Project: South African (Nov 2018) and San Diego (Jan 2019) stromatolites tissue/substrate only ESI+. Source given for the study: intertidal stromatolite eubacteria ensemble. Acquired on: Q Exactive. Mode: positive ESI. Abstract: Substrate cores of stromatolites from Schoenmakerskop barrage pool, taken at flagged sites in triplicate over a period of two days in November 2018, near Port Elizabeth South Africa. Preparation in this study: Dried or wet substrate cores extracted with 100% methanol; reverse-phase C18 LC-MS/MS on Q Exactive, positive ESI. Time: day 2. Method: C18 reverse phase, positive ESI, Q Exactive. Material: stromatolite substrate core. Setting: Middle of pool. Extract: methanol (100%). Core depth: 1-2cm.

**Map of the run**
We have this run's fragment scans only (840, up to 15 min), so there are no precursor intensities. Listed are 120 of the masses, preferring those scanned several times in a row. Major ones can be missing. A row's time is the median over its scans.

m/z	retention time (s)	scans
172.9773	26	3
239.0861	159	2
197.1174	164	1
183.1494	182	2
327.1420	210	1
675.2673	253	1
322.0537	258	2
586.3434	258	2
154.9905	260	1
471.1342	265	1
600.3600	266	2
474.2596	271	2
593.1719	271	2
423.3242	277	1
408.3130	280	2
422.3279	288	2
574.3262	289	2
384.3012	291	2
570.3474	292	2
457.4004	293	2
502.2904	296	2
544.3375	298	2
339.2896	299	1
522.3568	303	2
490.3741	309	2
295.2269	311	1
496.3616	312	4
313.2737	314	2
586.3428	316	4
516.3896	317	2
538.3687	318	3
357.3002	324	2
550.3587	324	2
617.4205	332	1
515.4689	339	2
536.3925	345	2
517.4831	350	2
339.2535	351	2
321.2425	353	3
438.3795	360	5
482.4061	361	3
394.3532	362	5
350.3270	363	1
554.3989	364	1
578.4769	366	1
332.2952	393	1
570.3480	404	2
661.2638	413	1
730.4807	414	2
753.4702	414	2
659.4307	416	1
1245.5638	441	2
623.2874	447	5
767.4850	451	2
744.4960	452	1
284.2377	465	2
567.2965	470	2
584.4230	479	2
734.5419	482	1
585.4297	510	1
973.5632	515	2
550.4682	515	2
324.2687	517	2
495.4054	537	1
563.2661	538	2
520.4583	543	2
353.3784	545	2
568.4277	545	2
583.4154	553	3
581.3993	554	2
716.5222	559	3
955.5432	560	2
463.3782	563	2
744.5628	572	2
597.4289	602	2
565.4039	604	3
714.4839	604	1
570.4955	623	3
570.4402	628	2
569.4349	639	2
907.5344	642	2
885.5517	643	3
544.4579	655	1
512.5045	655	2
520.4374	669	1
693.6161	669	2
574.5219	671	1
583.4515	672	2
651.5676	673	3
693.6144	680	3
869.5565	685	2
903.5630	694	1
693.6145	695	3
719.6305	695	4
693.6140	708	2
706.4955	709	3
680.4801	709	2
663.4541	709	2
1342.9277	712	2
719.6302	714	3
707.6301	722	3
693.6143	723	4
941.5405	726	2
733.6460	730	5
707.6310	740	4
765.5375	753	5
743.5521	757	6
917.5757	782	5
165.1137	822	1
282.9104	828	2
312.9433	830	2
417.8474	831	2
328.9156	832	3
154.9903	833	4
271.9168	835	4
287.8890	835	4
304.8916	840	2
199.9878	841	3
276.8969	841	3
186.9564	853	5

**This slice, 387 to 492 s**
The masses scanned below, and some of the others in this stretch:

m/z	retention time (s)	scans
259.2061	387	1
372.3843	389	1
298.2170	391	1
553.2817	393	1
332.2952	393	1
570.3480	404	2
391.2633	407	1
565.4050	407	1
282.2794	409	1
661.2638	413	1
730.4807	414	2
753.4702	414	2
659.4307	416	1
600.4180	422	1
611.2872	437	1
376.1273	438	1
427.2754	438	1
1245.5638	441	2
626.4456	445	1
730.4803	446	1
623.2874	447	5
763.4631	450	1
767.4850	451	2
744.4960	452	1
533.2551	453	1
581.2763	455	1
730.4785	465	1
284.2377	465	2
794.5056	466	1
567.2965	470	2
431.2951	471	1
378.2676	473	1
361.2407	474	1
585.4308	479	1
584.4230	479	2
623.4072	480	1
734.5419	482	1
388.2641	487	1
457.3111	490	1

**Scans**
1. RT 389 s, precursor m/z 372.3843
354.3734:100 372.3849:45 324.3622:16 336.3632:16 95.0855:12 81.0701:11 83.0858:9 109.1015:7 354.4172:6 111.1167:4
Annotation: C23H50NO2+; most likely C23H49NO2 as [M+H]+. No structure assigned.
Fragment ions: m/z 81.0701 C6H9+; m/z 83.0858 C6H11+; m/z 95.0855 C7H11+; m/z 109.1015 C8H13+; m/z 111.1167 C8H15+; m/z 324.3622 C22H46N+ (CH4O2 lost); m/z 336.3632 C23H46N+ (2 H2O lost); m/z 354.3734 C23H48NO+ (H2O lost); m/z 372.3849 precursor

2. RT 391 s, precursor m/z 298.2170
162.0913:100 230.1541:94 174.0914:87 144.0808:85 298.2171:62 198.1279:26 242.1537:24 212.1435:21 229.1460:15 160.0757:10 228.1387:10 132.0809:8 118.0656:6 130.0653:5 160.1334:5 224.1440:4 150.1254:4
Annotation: C20H28NO+; most likely C20H27NO as [M+H]+. No structure assigned.
Fragment ions: m/z 118.0656 C8H8N+ (C12H20O lost); m/z 130.0653 C9H8N+ (C11H20O lost); m/z 132.0809 C9H10N+ (C11H18O lost); m/z 144.0808 C10H10N+ (C10H18O lost); m/z 160.0757 C10H10NO+ (C10H18 lost); m/z 162.0913 C10H12NO+ (C10H16 lost); m/z 174.0914 C11H12NO+ (C9H16 lost); m/z 198.1279 C14H16N+ (C6H12O lost); m/z 212.1435 C15H18N+ (C5H10O lost); m/z 224.1440 C16H18N+ (C4H10O lost); m/z 228.1387 C15H18NO+ (C5H10 lost); m/z 229.1460 C15H19NO+•; m/z 230.1541 C15H20NO+ (C5H8 lost); m/z 242.1537 C16H20NO+ (C4H8 lost); m/z 298.2171 precursor

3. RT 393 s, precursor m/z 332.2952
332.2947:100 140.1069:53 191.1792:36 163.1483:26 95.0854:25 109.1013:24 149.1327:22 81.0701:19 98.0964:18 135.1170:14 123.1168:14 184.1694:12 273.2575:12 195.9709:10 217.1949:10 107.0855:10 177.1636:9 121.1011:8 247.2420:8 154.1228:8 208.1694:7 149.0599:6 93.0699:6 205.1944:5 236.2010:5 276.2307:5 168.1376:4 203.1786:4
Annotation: C22H38NO+; most likely C22H37NO as [M+H]+. No structure assigned.
Structure candidates for C22H37NO [M+H]+, most likely first: CC(=O)NCC=C(C)CCC=C(C)CCC=C(C)CCC=C(C)C 0.22; something else 0.78
Fragment ions: m/z 81.0701 C6H9+; m/z 93.0699 C7H9+; m/z 95.0854 C7H11+; m/z 98.0964 C6H12N+; m/z 107.0855 C8H11+; m/z 109.1013 C8H13+; m/z 121.1011 C9H13+; m/z 123.1168 C9H15+; m/z 135.1170 C10H15+ (C12H23NO lost); m/z 140.1069 C8H14NO+ (C14H24 lost); m/z 149.1327 C11H17+ (C11H21NO lost); m/z 154.1228 C9H16NO+ (C13H22 lost); m/z 163.1483 C12H19+ (C10H19NO lost); m/z 168.1376 C10H18NO+ (C12H20 lost); m/z 177.1636 C13H21+ (C9H17NO lost); m/z 184.1694 C11H22NO+ (C11H16 lost); m/z 191.1792 C14H23+ (C8H15NO lost); m/z 203.1786 C15H23+ (C7H15NO lost); m/z 205.1944 C15H25+ (C7H13NO lost); m/z 208.1694 C13H22NO+ (C9H16 lost); m/z 217.1949 C16H25+ (C6H13NO lost); m/z 236.2010 C15H26NO+ (C7H12 lost); m/z 247.2420 C18H31+ (C4H7NO lost); m/z 273.2575 C20H33+ (C2H5NO lost); m/z 332.2947 precursor

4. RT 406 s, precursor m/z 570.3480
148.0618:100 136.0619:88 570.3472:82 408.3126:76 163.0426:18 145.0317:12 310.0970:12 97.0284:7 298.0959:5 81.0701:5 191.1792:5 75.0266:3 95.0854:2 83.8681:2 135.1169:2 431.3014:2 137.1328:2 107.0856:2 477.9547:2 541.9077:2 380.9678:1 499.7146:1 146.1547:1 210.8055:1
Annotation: By mass alone: 148.0618 C6H6N5+, 136.0619 C5H6N5+, 97.0284 C5H5O2+, 81.0701 C6H9+. No confident formula. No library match.

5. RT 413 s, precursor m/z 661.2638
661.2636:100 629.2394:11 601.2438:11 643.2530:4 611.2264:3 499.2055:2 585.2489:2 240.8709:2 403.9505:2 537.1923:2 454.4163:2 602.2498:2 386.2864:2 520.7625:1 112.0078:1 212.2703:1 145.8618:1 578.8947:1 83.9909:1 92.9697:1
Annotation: Precursor loses H2O to 643.2530, CH4O to 629.2394, C2H4O2 to 601.2438. No confident formula. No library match.

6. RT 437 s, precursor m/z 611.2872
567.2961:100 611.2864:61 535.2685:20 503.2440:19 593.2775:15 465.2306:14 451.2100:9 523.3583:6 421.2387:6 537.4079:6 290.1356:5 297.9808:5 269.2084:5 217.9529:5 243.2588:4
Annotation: C35H39N4O6+; most likely C35H38N4O6 as [M+H]+. No structure assigned. Likely class: Tetrapyrroles and derivatives.
Structure candidates for C35H38N4O6 [M+H]+, most likely first: CCC1c2cc3[nH]c4c(c3C)C(=O)C(C(=O)O)c4c3nc(cc4[nH]c(cc(n2)C1C)c(C(C)=O)c4C)C(C)C3CCC(=O)OC 0.19; CCC1c2cc3[nH]c4c(c3C)C(=O)C(C(=O)OC)c4c3nc(cc4[nH]c(cc(n2)C1C)c(C(C)=O)c4C)C(C)C3CCC(=O)O 0.04; something else 0.77
Fragment ions: m/z 290.1356 C11H20N3O6+; m/z 567.2961 C34H39N4O4+ (CO2 lost); m/z 593.2775 C35H37N4O5+ (H2O lost); m/z 611.2864 precursor

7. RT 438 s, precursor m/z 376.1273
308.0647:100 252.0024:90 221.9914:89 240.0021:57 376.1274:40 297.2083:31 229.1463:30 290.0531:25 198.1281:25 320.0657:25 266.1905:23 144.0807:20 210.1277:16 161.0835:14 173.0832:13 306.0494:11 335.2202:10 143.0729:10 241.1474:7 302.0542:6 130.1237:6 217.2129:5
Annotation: Precursor loses C4H8 to 320.0657, C5H8 to 308.0647. By mass alone: 144.0807 C10H10N+. Formula candidates: C21H21ClF2NO+ 0.37; C14H23N3O7P+ 0.24. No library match.

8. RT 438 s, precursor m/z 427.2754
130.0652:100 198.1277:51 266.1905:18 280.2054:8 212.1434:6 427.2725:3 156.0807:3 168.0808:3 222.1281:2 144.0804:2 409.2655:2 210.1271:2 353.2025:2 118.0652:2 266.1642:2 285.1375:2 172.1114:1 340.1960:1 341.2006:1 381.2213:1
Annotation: C29H35N2O+; most likely C29H34N2O as [M+H]+. No structure assigned. Likely class: Indoles and derivatives.
Fragment ions: m/z 130.0652 C9H8N+; m/z 198.1277 C14H16N+; m/z 212.1434 C15H18N+; m/z 266.1905 C19H24N+ (C10H11NO lost); m/z 280.2054 C20H26N+ (C9H9NO lost); m/z 427.2725 precursor

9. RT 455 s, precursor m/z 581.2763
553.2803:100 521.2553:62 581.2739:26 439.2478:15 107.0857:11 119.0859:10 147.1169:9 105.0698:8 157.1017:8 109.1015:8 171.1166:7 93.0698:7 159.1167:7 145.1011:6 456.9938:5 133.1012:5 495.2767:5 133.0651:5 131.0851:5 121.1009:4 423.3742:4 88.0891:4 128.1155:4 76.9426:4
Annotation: Ion formula C34H37N4O5+; adduct and structure open. Likely class: Tetrapyrroles and derivatives.
Fragment ions: m/z 93.0698 C7H9+; m/z 105.0698 C8H9+; m/z 107.0857 C8H11+; m/z 109.1015 C8H13+; m/z 119.0859 C9H11+; m/z 121.1009 C9H13+; m/z 131.0851 C10H11+; m/z 133.0651 C9H9O+; m/z 133.1012 C10H13+; m/z 145.1011 C11H13+; m/z 147.1169 C11H15+; m/z 157.1017 C12H13+; m/z 159.1167 C12H15+; m/z 171.1166 C13H15+; m/z 495.2767 C31H35N4O2+ (C3H2O3 lost); m/z 521.2553 C32H33N4O3+ (C2H4O2 lost); m/z 553.2803 C33H37N4O4+ (CO lost); m/z 581.2739 precursor

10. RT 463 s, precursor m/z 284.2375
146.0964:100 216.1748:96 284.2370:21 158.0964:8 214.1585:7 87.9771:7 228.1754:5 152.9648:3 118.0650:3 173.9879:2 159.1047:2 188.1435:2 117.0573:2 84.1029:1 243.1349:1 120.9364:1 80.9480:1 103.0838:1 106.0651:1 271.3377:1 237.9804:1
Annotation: Ion formula C20H30N+; adduct and structure open.
Fragment ions: m/z 146.0964 C10H12N+ (C10H18 lost); m/z 158.0964 C11H12N+ (C9H18 lost); m/z 214.1585 C15H20N+ (C5H10 lost); m/z 216.1748 C15H22N+ (C5H8 lost); m/z 228.1754 C16H22N+ (C4H8 lost); m/z 284.2370 precursor

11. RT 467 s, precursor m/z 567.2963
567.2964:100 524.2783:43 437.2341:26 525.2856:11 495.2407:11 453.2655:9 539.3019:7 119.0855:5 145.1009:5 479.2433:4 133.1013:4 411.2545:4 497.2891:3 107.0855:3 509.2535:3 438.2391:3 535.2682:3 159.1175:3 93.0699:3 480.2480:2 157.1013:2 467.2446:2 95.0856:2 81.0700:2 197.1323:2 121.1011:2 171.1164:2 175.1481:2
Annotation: Precursor loses CO to 539.3019, C2H2O to 525.2856. By mass alone: 159.1175 C12H15+, 157.1013 C12H13+, 145.1009 C11H13+, 133.1013 C10H13+, 119.0855 C9H11+, 107.0855 C8H11+, 93.0699 C7H9+. No confident formula. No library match.

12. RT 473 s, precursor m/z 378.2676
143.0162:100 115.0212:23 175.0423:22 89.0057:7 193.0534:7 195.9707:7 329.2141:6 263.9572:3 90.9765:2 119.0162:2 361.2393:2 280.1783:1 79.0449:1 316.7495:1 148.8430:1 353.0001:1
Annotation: Likely methyl 3-(3-dodecoxy-3-oxopropyl)sulfanylpropanoate, CCCCCCCCCCCCOC(=O)CCSCCC(=O)OC or a close isomer (C19H36O4S, [M+NH4]+). Likely class: Carboxylic acids and derivatives.
Fragment ions: m/z 89.0057 C3H5OS+; m/z 115.0212 C5H7OS+; m/z 143.0162 C6H7O2S+; m/z 175.0423 C7H11O3S+; m/z 193.0534 C7H13O4S+ (C12H27N lost); m/z 329.2141 C18H33O3S+

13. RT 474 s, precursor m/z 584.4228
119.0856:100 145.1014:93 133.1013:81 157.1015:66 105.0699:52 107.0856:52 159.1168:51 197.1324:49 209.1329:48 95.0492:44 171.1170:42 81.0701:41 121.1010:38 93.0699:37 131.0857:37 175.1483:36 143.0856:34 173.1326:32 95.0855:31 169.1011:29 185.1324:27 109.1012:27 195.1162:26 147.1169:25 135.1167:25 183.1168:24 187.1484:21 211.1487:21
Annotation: By mass alone: 173.1326 C13H17+, 171.1170 C13H15+, 169.1011 C13H13+, 159.1168 C12H15+, 157.1015 C12H13+, 147.1169 C11H15+, 145.1014 C11H13+, 143.0856 C11H11+, 135.1167 C10H15+, 133.1013 C10H13+, 131.0857 C10H11+, 121.1010 C9H13+, 119.0856 C9H11+, 109.1012 C8H13+, 107.0856 C8H11+, 105.0699 C8H9+, 95.0855 C7H11+, 95.0492 C6H7O+, 93.0699 C7H9+, 81.0701 C6H9+. Formula candidates: C36H59NO3P+ 0.12. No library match.

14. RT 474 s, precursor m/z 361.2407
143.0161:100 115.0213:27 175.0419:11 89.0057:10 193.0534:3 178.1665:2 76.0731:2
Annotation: Elutes with scan 12, and the two masses fit one molecule, C19H36O4S, as [M+NH4]+ there and [M+H]+ here. Tentatively methyl 3-(3-dodecoxy-3-oxopropyl)sulfanylpropanoate, CCCCCCCCCCCCOC(=O)CCSCCC(=O)OC or a related isomer (C19H36O4S, [M+H]+).
Fragment ions: m/z 89.0057 C3H5OS+; m/z 115.0213 C5H7OS+; m/z 143.0161 C6H7O2S+; m/z 175.0419 C7H11O3S+ (C12H26O lost)

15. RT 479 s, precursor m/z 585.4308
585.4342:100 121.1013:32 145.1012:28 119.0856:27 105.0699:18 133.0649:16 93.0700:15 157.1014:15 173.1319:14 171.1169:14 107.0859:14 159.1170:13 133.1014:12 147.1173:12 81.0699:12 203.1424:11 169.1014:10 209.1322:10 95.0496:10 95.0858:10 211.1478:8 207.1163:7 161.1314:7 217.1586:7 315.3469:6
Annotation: Formula candidates: C40H57O3+ 0.81. If right, neutral C40H56O3, [M+H]+. Assuming C40H57O3+: peaks explained: 217.1586 C15H21O+, 211.1478 C16H19+, 209.1322 C16H17+, 207.1163 C16H15+, 203.1424 C14H19O+, 173.1319 C13H17+, 171.1169 C13H15+, 169.1014 C13H13+, 159.1170 C12H15+, 157.1014 C12H13+, 147.1173 C11H15+, 145.1012 C11H13+, 133.1014 C10H13+, 133.0649 C9H9O+, 121.1013 C9H13+, 119.0856 C9H11+, 107.0859 C8H11+, 105.0699 C8H9+, 95.0858 C7H11+, 95.0496 C6H7O+, 93.0700 C7H9+, 81.0699 C6H9+. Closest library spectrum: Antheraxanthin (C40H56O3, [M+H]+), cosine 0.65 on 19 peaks; too weak to name it. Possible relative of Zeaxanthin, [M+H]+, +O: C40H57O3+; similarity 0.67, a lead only.

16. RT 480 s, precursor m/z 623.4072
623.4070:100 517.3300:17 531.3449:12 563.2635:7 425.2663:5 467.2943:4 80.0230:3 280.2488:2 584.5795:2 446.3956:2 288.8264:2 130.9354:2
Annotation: C40H56NaO4+; most likely C40H56O4 as [M+Na]+. No structure assigned. Likely class: Prenol lipids.
Structure candidates for C40H56O4 [M+Na]+, most likely first: violaxanthin, CC(C=CC=C(C)C=CC12OC1(C)CC(O)CC2(C)C)=CC=CC=C(C)C=CC=C(C)C=CC12OC1(C)CC(O)CC2(C)C 0.06; capsorubin, CC(C=CC=C(C)C=CC(=O)C1(C)CC(O)CC1(C)C)=CC=CC=C(C)C=CC=C(C)C=CC(=O)C1(C)CC(O)CC1(C)C 0.05; 9'-cis-neoxanthin, CC(C=C=C1C(C)(C)CC(O)CC1(C)O)=CC=CC(C)=CC=CC=C(C)C=CC=C(C)C=CC12OC1(C)CC(O)CC2(C)C 0.04; something else 0.85
Fragment ions: m/z 425.2663 C25H38NaO4+ (C15H18 lost); m/z 623.4070 precursor

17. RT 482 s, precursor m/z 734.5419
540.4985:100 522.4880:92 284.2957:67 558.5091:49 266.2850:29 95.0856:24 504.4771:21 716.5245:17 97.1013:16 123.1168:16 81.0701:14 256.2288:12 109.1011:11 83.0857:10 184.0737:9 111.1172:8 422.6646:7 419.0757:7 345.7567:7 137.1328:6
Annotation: C39H76NO11+; most likely C39H75NO11 as [M+H]+. No structure assigned.
Fragment ions: m/z 81.0701 C6H9+; m/z 83.0857 C6H11+; m/z 95.0856 C7H11+; m/z 97.1013 C7H13+; m/z 109.1011 C8H13+; m/z 111.1172 C8H15+; m/z 123.1168 C9H15+; m/z 137.1328 C10H17+; m/z 266.2850 C18H36N+; m/z 284.2957 C18H38NO+; m/z 504.4771 C33H62NO2+; m/z 522.4880 C33H64NO3+; m/z 540.4985 C33H66NO4+ (C6H10O7 lost); m/z 558.5091 C33H68NO5+ (C6H8O6 lost)

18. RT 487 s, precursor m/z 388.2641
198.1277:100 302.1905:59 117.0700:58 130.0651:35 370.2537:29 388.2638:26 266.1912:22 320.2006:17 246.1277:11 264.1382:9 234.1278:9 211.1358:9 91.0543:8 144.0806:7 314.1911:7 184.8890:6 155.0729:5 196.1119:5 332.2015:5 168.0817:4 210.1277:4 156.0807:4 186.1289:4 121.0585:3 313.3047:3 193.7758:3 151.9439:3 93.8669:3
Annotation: C27H34NO+; most likely C27H33NO as [M+H]+. No structure assigned.
Fragment ions: m/z 91.0543 C7H7+; m/z 117.0700 C9H9+; m/z 130.0651 C9H8N+; m/z 144.0806 C10H10N+; m/z 168.0817 C12H10N+; m/z 196.1119 C14H14N+ (C13H20O lost); m/z 198.1277 C14H16N+ (C13H18O lost); m/z 210.1277 C15H16N+ (C12H18O lost); m/z 234.1278 C17H16N+ (C10H18O lost); m/z 246.1277 C18H16N+ (C9H18O lost); m/z 264.1382 C18H18NO+ (C9H16 lost); m/z 266.1912 C19H24N+ (C8H10O lost); m/z 302.1905 C22H24N+ (C5H10O lost); m/z 314.1911 C23H24N+ (C4H10O lost); m/z 320.2006 C22H26NO+ (C5H8 lost); m/z 332.2015 C23H26NO+ (C4H8 lost); m/z 370.2537 C27H32N+ (H2O lost); m/z 388.2638 precursor

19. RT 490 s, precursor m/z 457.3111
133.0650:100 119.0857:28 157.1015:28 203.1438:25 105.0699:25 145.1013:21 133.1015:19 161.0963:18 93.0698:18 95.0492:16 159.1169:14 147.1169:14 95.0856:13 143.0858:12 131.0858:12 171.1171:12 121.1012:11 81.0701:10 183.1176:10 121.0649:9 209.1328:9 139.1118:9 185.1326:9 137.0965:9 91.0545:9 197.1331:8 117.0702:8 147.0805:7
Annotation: Ion formula C32H41O2+; adduct and structure open. Likely class: Prenol lipids.
Fragment ions: m/z 81.0701 C6H9+; m/z 91.0545 C7H7+; m/z 93.0698 C7H9+; m/z 95.0492 C6H7O+; m/z 95.0856 C7H11+; m/z 105.0699 C8H9+; m/z 117.0702 C9H9+; m/z 119.0857 C9H11+; m/z 121.0649 C8H9O+; m/z 121.1012 C9H13+; m/z 131.0858 C10H11+; m/z 133.0650 C9H9O+; m/z 133.1015 C10H13+; m/z 137.0965 C9H13O+; m/z 139.1118 C9H15O+; m/z 143.0858 C11H11+; m/z 145.1013 C11H13+; m/z 147.0805 C10H11O+; m/z 147.1169 C11H15+; m/z 157.1015 C12H13+; m/z 159.1169 C12H15+; m/z 161.0963 C11H13O+; m/z 171.1171 C13H15+; m/z 183.1176 C14H15+; m/z 185.1326 C14H17+; m/z 197.1331 C15H17+; m/z 203.1438 C14H19O+; m/z 209.1328 C16H17+

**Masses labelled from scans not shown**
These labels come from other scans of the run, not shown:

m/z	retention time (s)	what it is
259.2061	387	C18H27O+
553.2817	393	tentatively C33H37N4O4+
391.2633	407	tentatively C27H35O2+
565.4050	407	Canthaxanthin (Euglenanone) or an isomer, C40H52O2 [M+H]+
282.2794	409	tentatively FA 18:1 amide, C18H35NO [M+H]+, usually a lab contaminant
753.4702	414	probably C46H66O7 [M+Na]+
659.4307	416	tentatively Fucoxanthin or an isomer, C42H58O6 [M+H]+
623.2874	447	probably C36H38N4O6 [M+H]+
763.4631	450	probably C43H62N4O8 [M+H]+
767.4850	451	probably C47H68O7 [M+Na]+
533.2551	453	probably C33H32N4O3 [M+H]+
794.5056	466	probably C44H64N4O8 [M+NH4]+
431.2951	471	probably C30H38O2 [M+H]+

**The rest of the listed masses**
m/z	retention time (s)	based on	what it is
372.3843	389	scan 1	probably C23H49NO2 [M+H]+
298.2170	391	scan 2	probably C20H27NO [M+H]+
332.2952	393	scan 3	probably C22H37NO [M+H]+
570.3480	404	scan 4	not assigned
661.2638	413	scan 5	not assigned
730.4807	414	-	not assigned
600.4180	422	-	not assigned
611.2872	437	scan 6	probably C35H38N4O6 [M+H]+
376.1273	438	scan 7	not assigned
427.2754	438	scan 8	probably C29H34N2O [M+H]+
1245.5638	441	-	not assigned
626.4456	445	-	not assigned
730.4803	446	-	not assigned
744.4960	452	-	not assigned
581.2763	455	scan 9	C34H37N4O5+
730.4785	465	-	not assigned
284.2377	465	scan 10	C20H30N+
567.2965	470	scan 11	not assigned
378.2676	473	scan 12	likely methyl 3-(3-dodecoxy-3-oxopropyl)sulfanylpropanoate or an isomer, C19H36O4S [M+NH4]+, usually a lab contaminant
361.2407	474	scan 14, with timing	probably [M+H]+ of the molecule that gives 378.2676 (C19H36O4S), usually a lab contaminant
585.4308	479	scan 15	not assigned
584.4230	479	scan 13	not assigned
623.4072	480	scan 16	probably C40H56O4 [M+Na]+
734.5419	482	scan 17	probably C39H75NO11 [M+H]+
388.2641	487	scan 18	probably C27H33NO [M+H]+
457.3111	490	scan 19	C32H41O2+

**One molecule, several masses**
- At 473 s, 2 masses probably come from one molecule, likely methyl 3-(3-dodecoxy-3-oxopropyl)sulfanylpropanoate or an isomer (C19H36O4S), usually a lab contaminant: 378.2676 [M+NH4]+ and 361.2407 [M+H]+.